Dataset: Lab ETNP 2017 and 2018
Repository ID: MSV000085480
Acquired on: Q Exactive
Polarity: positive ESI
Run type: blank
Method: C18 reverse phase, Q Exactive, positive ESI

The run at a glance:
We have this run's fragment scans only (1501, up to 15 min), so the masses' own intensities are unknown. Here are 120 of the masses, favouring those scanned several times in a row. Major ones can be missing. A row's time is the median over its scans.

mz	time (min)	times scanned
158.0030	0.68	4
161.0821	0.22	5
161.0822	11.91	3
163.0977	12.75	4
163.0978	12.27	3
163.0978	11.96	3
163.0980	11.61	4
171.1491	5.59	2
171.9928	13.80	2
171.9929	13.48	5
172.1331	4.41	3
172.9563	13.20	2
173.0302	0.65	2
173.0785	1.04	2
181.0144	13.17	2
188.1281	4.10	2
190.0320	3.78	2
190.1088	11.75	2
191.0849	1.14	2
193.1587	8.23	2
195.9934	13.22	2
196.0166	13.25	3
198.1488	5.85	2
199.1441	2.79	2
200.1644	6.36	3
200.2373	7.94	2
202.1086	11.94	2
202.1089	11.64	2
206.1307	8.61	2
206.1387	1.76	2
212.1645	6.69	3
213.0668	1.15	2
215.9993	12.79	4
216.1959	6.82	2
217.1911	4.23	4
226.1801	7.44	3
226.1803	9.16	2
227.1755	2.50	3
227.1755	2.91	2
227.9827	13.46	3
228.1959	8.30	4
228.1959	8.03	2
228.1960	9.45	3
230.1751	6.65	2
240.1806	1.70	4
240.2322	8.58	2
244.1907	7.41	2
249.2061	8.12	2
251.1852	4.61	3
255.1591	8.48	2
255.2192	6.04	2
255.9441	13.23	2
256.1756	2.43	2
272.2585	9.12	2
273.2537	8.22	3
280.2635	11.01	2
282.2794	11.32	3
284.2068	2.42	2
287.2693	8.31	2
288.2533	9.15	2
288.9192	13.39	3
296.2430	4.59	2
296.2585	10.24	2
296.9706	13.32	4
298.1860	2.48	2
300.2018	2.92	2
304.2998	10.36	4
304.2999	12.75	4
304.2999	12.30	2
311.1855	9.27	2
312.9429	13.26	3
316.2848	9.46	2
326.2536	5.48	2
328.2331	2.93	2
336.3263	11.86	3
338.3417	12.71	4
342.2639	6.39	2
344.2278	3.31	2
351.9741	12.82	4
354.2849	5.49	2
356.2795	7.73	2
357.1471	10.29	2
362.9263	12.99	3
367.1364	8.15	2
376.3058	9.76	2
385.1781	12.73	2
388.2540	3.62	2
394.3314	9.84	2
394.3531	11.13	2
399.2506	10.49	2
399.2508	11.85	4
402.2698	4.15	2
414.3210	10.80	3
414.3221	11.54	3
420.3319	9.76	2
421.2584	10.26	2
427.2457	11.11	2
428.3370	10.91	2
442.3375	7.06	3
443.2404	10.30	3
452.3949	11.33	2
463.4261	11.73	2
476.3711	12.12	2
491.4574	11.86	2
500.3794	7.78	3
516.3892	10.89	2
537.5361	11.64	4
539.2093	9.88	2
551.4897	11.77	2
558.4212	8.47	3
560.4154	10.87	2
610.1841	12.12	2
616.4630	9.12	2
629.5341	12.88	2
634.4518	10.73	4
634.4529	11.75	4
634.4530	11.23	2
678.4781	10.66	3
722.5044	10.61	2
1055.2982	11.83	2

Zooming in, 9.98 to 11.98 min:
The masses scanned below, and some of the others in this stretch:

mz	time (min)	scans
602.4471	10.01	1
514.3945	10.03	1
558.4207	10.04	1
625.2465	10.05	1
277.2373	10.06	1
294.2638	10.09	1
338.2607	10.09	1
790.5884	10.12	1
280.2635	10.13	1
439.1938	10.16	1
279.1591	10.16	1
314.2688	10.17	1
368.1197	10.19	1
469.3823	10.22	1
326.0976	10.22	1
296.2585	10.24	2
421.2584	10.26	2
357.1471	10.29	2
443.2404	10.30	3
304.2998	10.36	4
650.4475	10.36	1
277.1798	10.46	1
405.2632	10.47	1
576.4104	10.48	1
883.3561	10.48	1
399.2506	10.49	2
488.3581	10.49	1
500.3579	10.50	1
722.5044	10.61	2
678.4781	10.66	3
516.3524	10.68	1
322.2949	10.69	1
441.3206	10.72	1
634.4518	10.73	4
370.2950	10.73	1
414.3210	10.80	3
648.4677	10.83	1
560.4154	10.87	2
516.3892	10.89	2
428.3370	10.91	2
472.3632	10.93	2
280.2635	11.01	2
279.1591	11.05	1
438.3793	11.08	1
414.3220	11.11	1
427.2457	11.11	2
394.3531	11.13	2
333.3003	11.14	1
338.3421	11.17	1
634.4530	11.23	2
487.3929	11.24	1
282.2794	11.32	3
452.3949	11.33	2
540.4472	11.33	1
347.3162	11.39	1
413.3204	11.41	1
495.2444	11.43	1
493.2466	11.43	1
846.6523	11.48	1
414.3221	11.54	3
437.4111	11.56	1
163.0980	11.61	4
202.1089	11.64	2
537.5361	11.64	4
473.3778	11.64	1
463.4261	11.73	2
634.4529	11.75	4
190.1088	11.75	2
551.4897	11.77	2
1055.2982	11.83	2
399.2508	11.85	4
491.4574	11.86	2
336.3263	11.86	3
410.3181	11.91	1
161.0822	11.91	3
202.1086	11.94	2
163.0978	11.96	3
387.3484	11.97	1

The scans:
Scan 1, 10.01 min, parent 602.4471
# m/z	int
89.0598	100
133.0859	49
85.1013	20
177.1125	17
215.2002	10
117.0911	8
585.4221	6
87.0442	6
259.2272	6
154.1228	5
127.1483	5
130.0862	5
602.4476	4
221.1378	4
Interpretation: Composition C29H64NO11+; not identified further. (p = 0.99).
Peak formulas, by exact mass: 85.1013 C6H13+ | 87.0442 C4H7O2+ | 89.0598 C4H9O2+ | 117.0911 C6H13O2+ | 127.1483 C9H19+ | 133.0859 C6H13O3+ | 154.1228 C9H16NO+ | 177.1125 C8H17O4+ | 215.2002 C13H27O2+ | 259.2272 C15H31O3+ | 585.4221 C29H61O11+ | 602.4476 precursor

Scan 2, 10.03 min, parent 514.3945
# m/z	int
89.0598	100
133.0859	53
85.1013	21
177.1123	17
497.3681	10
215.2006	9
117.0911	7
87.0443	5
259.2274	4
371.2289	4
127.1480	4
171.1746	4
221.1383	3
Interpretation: [M+NH4]+ of C25H52O9; best candidate, uncertain: CCCCCCCCCOCCOCCOCCOCCOCCOCCOCCOCCO. (p = 0.65). Likely class: Organooxygen compounds.
Peak formulas, by exact mass: 85.1013 C6H13+ | 87.0443 C4H7O2+ | 89.0598 C4H9O2+ | 117.0911 C6H13O2+ | 127.1480 C9H19+ | 133.0859 C6H13O3+ | 177.1123 C8H17O4+ | 215.2006 C13H27O2+ | 259.2274 C15H31O3+ | 371.2289 C16H35O9+ | 497.3681 C25H53O9+
Structure candidates for C25H52O9 [M+NH4]+, most likely first: CCCCCCCCCOCCOCCOCCOCCOCCOCCOCCOCCO: 65% | none of these: 35%

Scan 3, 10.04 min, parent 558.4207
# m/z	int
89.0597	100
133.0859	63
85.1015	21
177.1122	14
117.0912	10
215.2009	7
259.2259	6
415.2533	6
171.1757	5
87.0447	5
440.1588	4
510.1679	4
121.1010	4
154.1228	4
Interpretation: [M+NH4]+ of C27H56O10; best candidate, uncertain: CCCCCCCCCOCCOCCOCCOCCOCCOCCOCCOCCOCCO. (p = 0.69).
Peak formulas, by exact mass: 85.1015 C6H13+ | 87.0447 C4H7O2+ | 89.0597 C4H9O2+ | 117.0912 C6H13O2+ | 133.0859 C6H13O3+ | 177.1122 C8H17O4+ | 215.2009 C13H27O2+ | 415.2533 C18H39O10+
Structure candidates for C27H56O10 [M+NH4]+, most likely first: CCCCCCCCCOCCOCCOCCOCCOCCOCCOCCOCCOCCO: 69% | none of these: 31%

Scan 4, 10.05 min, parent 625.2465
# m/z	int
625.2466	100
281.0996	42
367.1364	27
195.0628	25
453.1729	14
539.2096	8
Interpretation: [M+Na]+ of C28H42O14; best candidate, uncertain: CC1CC(=O)OC(C)CC(=O)OC(C)CC(=O)OC(C)CC(=O)OC(C)CC(=O)OC(C)CC(=O)OC(C)CC(=O)O1. (p = 0.59). Likely class: Carboxylic acids and derivatives.
Peak formulas, by exact mass: 195.0628 C8H12NaO4+ | 281.0996 C12H18NaO6+ | 367.1364 C16H24NaO8+ | 453.1729 C20H30NaO10+ | 539.2096 C24H36NaO12+ | 625.2466 precursor
Structure candidates for C28H42O14 [M+Na]+, most likely first: CC1CC(=O)OC(C)CC(=O)OC(C)CC(=O)OC(C)CC(=O)OC(C)CC(=O)OC(C)CC(=O)OC(C)CC(=O)O1: 59% | CCC1OC(=O)C(CC)OC(=O)C(CC)OC(=O)C(CC)OC(=O)C(CC)OC(=O)C(CC)OC(=O)C(CC)OC1=O: 6% | none of these: 35%

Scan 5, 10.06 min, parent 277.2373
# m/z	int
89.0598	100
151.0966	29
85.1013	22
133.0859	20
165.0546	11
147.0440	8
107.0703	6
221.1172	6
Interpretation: Likely 2-[2-(2-nonoxyethoxy)ethoxy]ethanol, CCCCCCCCCOCCOCCOCCO (C15H32O4, [M+H]+). (p = 0.73).
Peak formulas, by exact mass: 85.1013 C6H13+ from *CCCCCC | 107.0703 C4H11O3+ from *OCCOCCO | 151.0966 C6H15O4+ from *OCCOCCOCCO
Structure candidates for C15H32O4 [M+H]+, most likely first: 2-[2-(2-nonoxyethoxy)ethoxy]ethanol, CCCCCCCCCOCCOCCOCCO: 73% | 2-[2-[2-(2-methyloctoxy)ethoxy]ethoxy]ethanol, CCCCCCC(C)COCCOCCOCCO: 3% | none of these: 24%

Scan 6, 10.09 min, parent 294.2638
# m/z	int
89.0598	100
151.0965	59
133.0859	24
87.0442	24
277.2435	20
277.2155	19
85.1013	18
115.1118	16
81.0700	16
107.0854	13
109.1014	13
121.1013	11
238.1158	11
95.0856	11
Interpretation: Comes out with scan 5, and the two masses fit one molecule, C15H32O4, as [M+H]+ there and [M+NH4]+ here. So this ion is probably C15H36NO4+.
Peak formulas, by exact mass: 81.0700 C6H9+ | 85.1013 C6H13+ | 87.0442 C4H7O2+ | 95.0856 C7H11+ | 107.0854 C8H11+ | 109.1014 C8H13+ | 115.1118 C7H15O+ | 121.1013 C9H13+ | 151.0965 C6H15O4+
Structure candidates for C15H32O4 [M+NH4]+, most likely first: 2-[2-(2-nonoxyethoxy)ethoxy]ethanol, CCCCCCCCCOCCOCCOCCO: 11% | none of these: 89%

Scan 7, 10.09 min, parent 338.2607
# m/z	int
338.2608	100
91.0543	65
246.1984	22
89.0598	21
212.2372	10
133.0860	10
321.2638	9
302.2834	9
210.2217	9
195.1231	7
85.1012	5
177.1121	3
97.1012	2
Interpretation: Composition C21H37ClN+; not identified further. (p = 1.00).
Peak formulas, by exact mass: 85.1012 C6H13+ | 91.0543 C7H7+ | 210.2217 C14H28N+ | 212.2372 C14H30N+ | 246.1984 C14H29ClN+ | 302.2834 C21H36N+ | 338.2608 precursor

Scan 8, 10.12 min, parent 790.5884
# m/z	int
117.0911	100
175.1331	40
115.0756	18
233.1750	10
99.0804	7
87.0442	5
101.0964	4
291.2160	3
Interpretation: Likely CC(O)COC(C)COC(C)COC(C)COC(C)COC(C)COC(C)COC(C)COC(C)COC(C)COC(C)COC(C)COC(C)CO (C39H80O14, [M+NH4]+). (p = 0.76). Likely class: Organooxygen compounds.
Peak formulas, by exact mass: 87.0442 C4H7O2+ | 99.0804 C6H11O+ | 101.0964 C6H13O+ | 115.0756 C6H11O2+ | 117.0911 C6H13O2+ | 175.1331 C9H19O3+ | 233.1750 C12H25O4+
Structure candidates for C39H80O14 [M+NH4]+, most likely first: CC(O)COC(C)COC(C)COC(C)COC(C)COC(C)COC(C)COC(C)COC(C)COC(C)COC(C)COC(C)COC(C)CO: 76% | none of these: 24%

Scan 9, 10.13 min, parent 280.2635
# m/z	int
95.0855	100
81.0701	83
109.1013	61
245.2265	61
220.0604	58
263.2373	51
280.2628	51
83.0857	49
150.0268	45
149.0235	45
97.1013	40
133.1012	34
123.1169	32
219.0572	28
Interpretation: Likely the lipid FA 18:2 amide (C18H33NO, [M+H]+). (p = 0.77).
Peak formulas, by exact mass: 81.0701 C6H9+ | 83.0857 C6H11+ | 95.0855 C7H11+ | 97.1013 C7H13+ | 109.1013 C8H13+ | 123.1169 C9H15+ | 133.1012 C10H13+ | 245.2265 C18H29+ | 263.2373 C18H31O+ | 280.2628 precursor

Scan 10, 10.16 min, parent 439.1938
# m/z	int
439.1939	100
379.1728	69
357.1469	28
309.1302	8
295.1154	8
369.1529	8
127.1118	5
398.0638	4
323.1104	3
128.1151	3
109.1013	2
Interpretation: Ion C20H32NaO9+, likely [M+Na]+ of C20H32O9; structure open. (p = 0.85).
Peak formulas, by exact mass: 127.1118 C8H15O+ | 295.1154 C13H20NaO6+ | 309.1302 C14H22NaO6+ | 323.1104 C14H20NaO7+ | 369.1529 C16H26NaO8+ | 379.1728 C18H28NaO7+ | 439.1939 precursor

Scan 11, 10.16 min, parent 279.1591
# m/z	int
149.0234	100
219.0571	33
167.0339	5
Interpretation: [M+H]+ of C16H22O4; probably Dibutyl phthalate, CCCCOC(=O)c1ccccc1C(=O)OCCCC or a near isomer. (p = 0.81). Likely class: Benzene and substituted derivatives.
Peak formulas, by exact mass: 149.0234 C8H5O3+ | 167.0339 C8H7O4+

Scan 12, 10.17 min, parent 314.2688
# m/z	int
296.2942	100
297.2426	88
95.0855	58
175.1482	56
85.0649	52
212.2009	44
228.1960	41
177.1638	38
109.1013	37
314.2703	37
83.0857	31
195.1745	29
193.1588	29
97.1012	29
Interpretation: Composition C18H36NO3+; not identified further. (p = 0.98).
Peak formulas, by exact mass: 83.0857 C6H11+ | 85.0649 C5H9O+ | 95.0855 C7H11+ | 97.1012 C7H13+ | 109.1013 C8H13+ | 195.1745 C13H23O+ | 212.2009 C13H26NO+ | 228.1960 C13H26NO2+ | 297.2426 C18H33O3+ | 314.2703 precursor

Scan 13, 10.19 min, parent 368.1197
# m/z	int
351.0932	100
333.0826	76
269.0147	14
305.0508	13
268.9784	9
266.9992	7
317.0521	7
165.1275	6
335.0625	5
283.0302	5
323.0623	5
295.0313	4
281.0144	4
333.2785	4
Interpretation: Formula candidates: C17H23ClN3O2S+, score 0.28; C13H22NO11+, score 0.19. Mass differences fit NH3 to 351.0932, H2O + NH3 to 333.0826. Small ions: 165.1275 C11H17O+.

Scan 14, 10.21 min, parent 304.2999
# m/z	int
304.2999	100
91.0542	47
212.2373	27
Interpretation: Benzododecinium, CCCCCCCCCCCC[N+](C)(C)Cc1ccccc1 or a close isomer (C21H38N, [M]+). (p = 0.97).
Peak formulas, by exact mass: 91.0542 C7H7+ | 212.2373 C14H30N+ | 304.2999 precursor

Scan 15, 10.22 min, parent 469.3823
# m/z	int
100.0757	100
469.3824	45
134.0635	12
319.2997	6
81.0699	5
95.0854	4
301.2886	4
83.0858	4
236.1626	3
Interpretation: Formula candidates: C27H53N2O2S+, score 0.51. The first would be C27H52N2O2S as [M+H]+. Under C27H53N2O2S+: assigned ions: 319.2997 C22H39O+, 134.0635 C5H12NOS+, 100.0757 C5H10NO+, 95.0854 C7H11+, 81.0699 C6H9+.

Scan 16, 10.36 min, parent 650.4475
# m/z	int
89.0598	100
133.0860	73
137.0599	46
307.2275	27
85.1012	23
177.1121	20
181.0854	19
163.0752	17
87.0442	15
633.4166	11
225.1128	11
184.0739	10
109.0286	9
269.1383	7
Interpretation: Tentatively CCCCCCCCOc1ccc(COCCOCCOCCOCCOCCOCCOCCOCCOCCO)cc1 or a related isomer (C33H60O11, [M+NH4]+). (p = 0.51).
Peak formulas, by exact mass: 85.1012 C6H13+ | 87.0442 C4H7O2+ | 89.0598 C4H9O2+ | 109.0286 C6H5O2+ | 133.0860 C6H13O3+ | 137.0599 C8H9O2+ | 163.0752 C10H11O2+ | 177.1121 C8H17O4+ | 181.0854 C10H13O3+ | 225.1128 C12H17O4+ | 269.1383 C14H21O5+ | 307.2275 C19H31O3+

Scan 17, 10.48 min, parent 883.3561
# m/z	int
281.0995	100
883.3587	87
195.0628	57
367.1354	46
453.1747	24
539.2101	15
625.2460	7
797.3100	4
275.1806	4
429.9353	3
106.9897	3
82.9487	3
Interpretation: Ion C40H60NaO20+, likely [M+Na]+ of C40H60O20; structure open. (p = 0.85).
Peak formulas, by exact mass: 195.0628 C8H12NaO4+ | 281.0995 C12H18NaO6+ | 367.1354 C16H24NaO8+ | 539.2101 C24H36NaO12+ | 625.2460 C28H42NaO14+ | 883.3587 precursor
Structure candidates for C40H60O20 [M+Na]+, most likely first: CC1CC(=O)OC(C)CC(=O)OC(C)CC(=O)OC(C)CC(=O)OC(C)CC(=O)OC(C)CC(=O)OC(C)CC(=O)OC(C)CC(=O)OC(C)CC(=O)OC(C)CC(=O)O1 (in silico): 17% | none of these: 83%

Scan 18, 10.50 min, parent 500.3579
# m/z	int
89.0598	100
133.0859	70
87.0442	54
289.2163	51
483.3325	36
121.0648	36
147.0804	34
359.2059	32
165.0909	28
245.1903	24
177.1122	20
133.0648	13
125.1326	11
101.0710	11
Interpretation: Tentatively CCCCCCCCCc1ccc(OCCOCCOCCOCCOCCCC(=O)O)cc1 or a related isomer (C27H46O7, [M+NH4]+). (p = 0.51).
Peak formulas, by exact mass: 87.0442 C4H7O2+ | 121.0648 C8H9O+ | 125.1326 C9H17+ | 133.0648 C9H9O+ | 147.0804 C10H11O+ | 165.0909 C10H13O2+ | 245.1903 C17H25O+ | 359.2059 C18H31O7+ | 483.3325 C27H47O7+

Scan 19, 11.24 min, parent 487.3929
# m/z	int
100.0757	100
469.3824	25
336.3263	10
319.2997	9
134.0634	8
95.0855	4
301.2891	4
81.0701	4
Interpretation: Formula candidates: C27H55N2O3S+, score 0.56. The first would be C27H54N2O3S as [M+H]+. Under C27H55N2O3S+: assigned ions: 469.3824 C27H53N2O2S+, 336.3263 C22H42NO+, 319.2997 C22H39O+, 134.0634 C5H12NOS+, 100.0757 C5H10NO+, 95.0855 C7H11+. Mass differences fit H2O to 469.3824.

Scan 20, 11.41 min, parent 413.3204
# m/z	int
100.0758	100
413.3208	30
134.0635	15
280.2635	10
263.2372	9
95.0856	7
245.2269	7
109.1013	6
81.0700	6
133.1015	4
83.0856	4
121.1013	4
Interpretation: Small ions: 109.1013 C8H13+, 100.0758 C5H10NO+, 95.0856 C7H11+, 81.0700 C6H9+.

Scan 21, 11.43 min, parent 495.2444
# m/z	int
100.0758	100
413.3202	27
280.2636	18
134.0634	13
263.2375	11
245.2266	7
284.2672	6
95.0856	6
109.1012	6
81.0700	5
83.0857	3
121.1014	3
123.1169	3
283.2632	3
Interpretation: Small ions: 109.1012 C8H13+, 100.0758 C5H10NO+, 95.0856 C7H11+, 81.0700 C6H9+.

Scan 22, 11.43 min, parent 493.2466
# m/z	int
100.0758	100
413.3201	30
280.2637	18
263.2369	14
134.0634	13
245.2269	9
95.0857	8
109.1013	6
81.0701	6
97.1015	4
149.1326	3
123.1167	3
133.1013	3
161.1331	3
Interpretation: Small ions: 109.1013 C8H13+, 100.0758 C5H10NO+, 95.0857 C7H11+, 81.0701 C6H9+.

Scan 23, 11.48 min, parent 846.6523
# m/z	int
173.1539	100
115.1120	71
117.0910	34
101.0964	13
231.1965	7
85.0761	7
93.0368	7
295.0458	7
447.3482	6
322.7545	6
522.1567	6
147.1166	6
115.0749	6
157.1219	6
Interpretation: Ion C43H92NO14+, likely [M+NH4]+ of C43H88O14; structure open. (p = 0.82). Likely class: Organooxygen compounds.
Peak formulas, by exact mass: 101.0964 C6H13O+ | 115.0749 C6H11O2+ | 115.1120 C7H15O+ | 117.0910 C6H13O2+ | 147.1166 C11H15+ | 157.1219 C9H17O2+ | 173.1539 C10H21O2+ | 231.1965 C13H27O3+ | 447.3482 C28H47O4+
Structure candidates for C43H88O14 [M+NH4]+, most likely first: CCCCOCC(C)OCC(C)OCC(C)OCC(C)OCC(C)OCC(C)OCC(C)OCC(C)OCC(C)OCC(C)OCC(C)OCC(C)OCC(C)O (in silico): 17% | CCCCOC(C)COC(C)COC(C)COC(C)COC(C)COC(C)COC(C)COC(C)COC(C)COC(C)COC(C)COC(C)COC(C)CO: 9% | none of these: 74%

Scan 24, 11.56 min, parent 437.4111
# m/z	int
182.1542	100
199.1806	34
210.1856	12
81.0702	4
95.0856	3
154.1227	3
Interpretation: Formula candidates: C27H53N2O2+, score 0.84. The first would be C27H52N2O2 as [M+H]+. Under C27H53N2O2+: assigned product ions: 210.1856 C13H24NO+, 199.1806 C11H23N2O+, 182.1542 C11H20NO+, 81.0702 C6H9+.

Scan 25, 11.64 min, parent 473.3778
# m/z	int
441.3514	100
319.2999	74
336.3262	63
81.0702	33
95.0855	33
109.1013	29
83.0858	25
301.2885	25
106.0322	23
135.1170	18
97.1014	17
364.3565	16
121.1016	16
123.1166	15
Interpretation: Mass differences fit CH4O to 441.3514. Small ions: 135.1170 C10H15+, 123.1166 C9H15+, 121.1016 C9H13+, 109.1013 C8H13+, 97.1014 C7H13+, 95.0855 C7H11+, 83.0858 C6H11+, 81.0702 C6H9+.

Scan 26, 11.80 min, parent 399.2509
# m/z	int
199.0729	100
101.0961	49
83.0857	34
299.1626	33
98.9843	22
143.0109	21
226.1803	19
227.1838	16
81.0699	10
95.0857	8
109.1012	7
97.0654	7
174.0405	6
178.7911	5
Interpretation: [M+H]+ of C18H39O7P. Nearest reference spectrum Tri(butoxyethyl)phosphate, CCCCOCCOP(=O)(OCCOCCCC)OCCOCCCC; the fit is partial, so an isomer is as likely.
Peak formulas, by exact mass: 83.0857 C6H11+ | 98.9843 H4O4P+ | 101.0961 C6H13O+ | 143.0109 C2H8O5P+ | 199.0729 C6H16O5P+ | 299.1626 C12H28O6P+

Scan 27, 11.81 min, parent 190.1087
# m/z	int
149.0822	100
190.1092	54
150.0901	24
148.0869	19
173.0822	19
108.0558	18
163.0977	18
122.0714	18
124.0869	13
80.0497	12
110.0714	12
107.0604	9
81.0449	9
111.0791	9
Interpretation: Composition C9H12N5+; not identified further. (p = 0.99).
Peak formulas, by exact mass: 80.0497 C5H6N+ | 81.0449 C4H5N2+ | 107.0604 C6H7N2+ | 108.0558 C5H6N3+ | 110.0714 C5H8N3+ | 122.0714 C6H8N3+ | 124.0869 C6H10N3+ | 148.0869 C8H10N3+ | 149.0822 C7H9N4+ | 150.0901 C7H10N4+• | 163.0977 C8H11N4+ | 173.0822 C9H9N4+ | 190.1092 precursor

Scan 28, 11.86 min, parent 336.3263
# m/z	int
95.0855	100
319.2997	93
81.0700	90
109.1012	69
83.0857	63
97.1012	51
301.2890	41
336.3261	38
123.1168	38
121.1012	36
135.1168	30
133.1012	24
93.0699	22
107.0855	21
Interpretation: Composition C22H42NO+; not identified further. (p = 0.99).
Peak formulas, by exact mass: 81.0700 C6H9+ | 83.0857 C6H11+ | 93.0699 C7H9+ | 95.0855 C7H11+ | 97.1012 C7H13+ | 107.0855 C8H11+ | 109.1012 C8H13+ | 121.1012 C9H13+ | 123.1168 C9H15+ | 133.1012 C10H13+ | 135.1168 C10H15+ | 301.2890 C22H37+ | 319.2997 C22H39O+ | 336.3261 precursor

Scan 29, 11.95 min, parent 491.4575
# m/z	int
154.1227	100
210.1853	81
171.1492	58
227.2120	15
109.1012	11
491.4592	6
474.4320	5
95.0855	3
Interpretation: Composition C31H59N2O2+; not identified further. (p = 0.94).
Peak formulas, by exact mass: 109.1012 C8H13+ | 154.1227 C9H16NO+ | 171.1492 C9H19N2O+ | 210.1853 C13H24NO+ | 227.2120 C13H27N2O+ | 474.4320 C31H56NO2+ | 491.4592 precursor

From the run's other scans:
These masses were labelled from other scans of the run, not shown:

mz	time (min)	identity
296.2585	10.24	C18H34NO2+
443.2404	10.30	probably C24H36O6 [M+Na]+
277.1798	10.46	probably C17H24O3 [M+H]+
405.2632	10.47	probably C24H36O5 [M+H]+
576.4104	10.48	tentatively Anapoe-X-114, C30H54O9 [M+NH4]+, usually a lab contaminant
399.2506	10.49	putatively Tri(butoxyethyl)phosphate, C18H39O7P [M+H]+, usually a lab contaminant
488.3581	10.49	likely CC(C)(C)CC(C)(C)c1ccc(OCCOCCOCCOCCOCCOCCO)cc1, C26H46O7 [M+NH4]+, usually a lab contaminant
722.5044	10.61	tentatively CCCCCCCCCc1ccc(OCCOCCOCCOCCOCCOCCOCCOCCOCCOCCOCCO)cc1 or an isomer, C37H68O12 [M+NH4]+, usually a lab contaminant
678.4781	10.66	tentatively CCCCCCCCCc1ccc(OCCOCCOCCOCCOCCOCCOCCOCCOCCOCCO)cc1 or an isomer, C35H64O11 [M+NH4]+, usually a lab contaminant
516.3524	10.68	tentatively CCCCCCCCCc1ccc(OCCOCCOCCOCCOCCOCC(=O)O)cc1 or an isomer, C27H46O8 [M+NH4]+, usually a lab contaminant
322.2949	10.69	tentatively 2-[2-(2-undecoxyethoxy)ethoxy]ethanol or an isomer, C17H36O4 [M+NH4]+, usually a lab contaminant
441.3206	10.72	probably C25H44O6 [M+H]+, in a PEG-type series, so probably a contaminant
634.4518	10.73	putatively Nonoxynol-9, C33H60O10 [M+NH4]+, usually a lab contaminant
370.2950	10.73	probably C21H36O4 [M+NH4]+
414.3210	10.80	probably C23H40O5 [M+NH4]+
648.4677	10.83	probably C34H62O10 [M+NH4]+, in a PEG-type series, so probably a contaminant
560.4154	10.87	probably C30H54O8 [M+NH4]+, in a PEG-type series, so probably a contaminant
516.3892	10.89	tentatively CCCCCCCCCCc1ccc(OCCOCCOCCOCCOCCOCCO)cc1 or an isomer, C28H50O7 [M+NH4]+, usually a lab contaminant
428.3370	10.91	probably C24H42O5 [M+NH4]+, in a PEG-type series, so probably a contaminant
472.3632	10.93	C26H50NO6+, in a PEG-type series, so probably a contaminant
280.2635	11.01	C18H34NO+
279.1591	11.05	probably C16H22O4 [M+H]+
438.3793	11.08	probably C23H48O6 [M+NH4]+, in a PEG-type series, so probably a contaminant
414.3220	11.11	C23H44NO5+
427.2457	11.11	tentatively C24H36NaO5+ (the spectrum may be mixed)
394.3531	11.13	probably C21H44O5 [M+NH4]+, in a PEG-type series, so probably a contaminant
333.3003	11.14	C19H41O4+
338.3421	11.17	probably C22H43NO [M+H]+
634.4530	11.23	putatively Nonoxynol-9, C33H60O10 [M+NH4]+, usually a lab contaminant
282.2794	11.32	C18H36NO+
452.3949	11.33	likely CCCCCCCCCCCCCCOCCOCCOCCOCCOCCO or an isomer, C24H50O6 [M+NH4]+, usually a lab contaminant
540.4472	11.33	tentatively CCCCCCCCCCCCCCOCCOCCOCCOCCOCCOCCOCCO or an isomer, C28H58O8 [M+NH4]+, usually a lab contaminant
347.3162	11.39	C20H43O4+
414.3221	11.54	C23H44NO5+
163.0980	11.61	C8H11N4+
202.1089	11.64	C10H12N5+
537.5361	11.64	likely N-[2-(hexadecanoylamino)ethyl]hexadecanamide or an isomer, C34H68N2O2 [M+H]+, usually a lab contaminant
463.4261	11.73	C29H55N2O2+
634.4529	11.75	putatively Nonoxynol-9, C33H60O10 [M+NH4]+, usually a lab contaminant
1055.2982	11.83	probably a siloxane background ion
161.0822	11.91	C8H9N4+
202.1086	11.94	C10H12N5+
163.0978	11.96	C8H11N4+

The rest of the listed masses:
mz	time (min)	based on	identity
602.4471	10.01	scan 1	C29H64NO11+
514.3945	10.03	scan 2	tentatively CCCCCCCCCOCCOCCOCCOCCOCCOCCOCCOCCO, C25H52O9 [M+NH4]+, usually a lab contaminant
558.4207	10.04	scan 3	tentatively CCCCCCCCCOCCOCCOCCOCCOCCOCCOCCOCCOCCO, C27H56O10 [M+NH4]+, usually a lab contaminant
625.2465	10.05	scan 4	tentatively CC1CC(=O)OC(C)CC(=O)OC(C)CC(=O)OC(C)CC(=O)OC(C)CC(=O)OC(C)CC(=O)OC(C)CC(=O)O1, C28H42O14 [M+Na]+, usually a lab contaminant
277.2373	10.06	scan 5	likely 2-[2-(2-nonoxyethoxy)ethoxy]ethanol, C15H32O4 [M+H]+, usually a lab contaminant
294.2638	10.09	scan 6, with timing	probably [M+NH4]+ of the molecule that gives 277.2373 (likely 2-[2-(2-nonoxyethoxy)ethoxy]ethanol), usually a lab contaminant
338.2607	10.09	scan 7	C21H37ClN+
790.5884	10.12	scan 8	likely CC(O)COC(C)COC(C)COC(C)COC(C)COC(C)COC(C)COC(C)COC(C)COC(C)COC(C)COC(C)COC(C)CO, C39H80O14 [M+NH4]+, usually a lab contaminant
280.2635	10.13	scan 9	likely FA 18:2 amide, C18H33NO [M+H]+
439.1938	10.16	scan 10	probably C20H32O9 [M+Na]+
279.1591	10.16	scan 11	likely Dibutyl phthalate or an isomer, C16H22O4 [M+H]+, usually a lab contaminant
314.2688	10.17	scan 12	C18H36NO3+
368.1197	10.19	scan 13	unlabelled
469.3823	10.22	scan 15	unlabelled
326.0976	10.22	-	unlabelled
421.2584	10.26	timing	probably [M+H]+ of the molecule that gives 443.2404 (C24H36O6)
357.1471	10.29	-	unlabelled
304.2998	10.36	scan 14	Benzododecinium or an isomer, C21H38N [M]+, usually a lab contaminant
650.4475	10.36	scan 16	tentatively CCCCCCCCOc1ccc(COCCOCCOCCOCCOCCOCCOCCOCCOCCO)cc1 or an isomer, C33H60O11 [M+NH4]+, usually a lab contaminant
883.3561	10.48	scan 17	probably C40H60O20 [M+Na]+
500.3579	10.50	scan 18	tentatively CCCCCCCCCc1ccc(OCCOCCOCCOCCOCCCC(=O)O)cc1 or an isomer, C27H46O7 [M+NH4]+, usually a lab contaminant
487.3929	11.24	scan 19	unlabelled
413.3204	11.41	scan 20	unlabelled
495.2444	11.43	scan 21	unlabelled
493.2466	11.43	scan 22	unlabelled
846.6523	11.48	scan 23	probably C43H88O14 [M+NH4]+
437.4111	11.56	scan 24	unlabelled
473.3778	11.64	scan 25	unlabelled
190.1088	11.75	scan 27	C9H12N5+
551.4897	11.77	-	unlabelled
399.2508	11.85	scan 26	tentatively Tri(butoxyethyl)phosphate or an isomer, C18H39O7P [M+H]+, usually a lab contaminant
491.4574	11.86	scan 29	C31H59N2O2+
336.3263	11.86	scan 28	C22H42NO+
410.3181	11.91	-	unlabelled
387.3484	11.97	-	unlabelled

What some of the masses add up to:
- At 10.06 min, 2 masses probably come from one molecule, likely 2-[2-(2-nonoxyethoxy)ethoxy]ethanol (C15H32O4), usually a lab contaminant: 277.2373 [M+H]+ and 294.2638 [M+NH4]+.
- At 10.30 min, 2 masses probably come from one molecule, C24H36O6: 443.2404 [M+Na]+ and 421.2584 [M+H]+.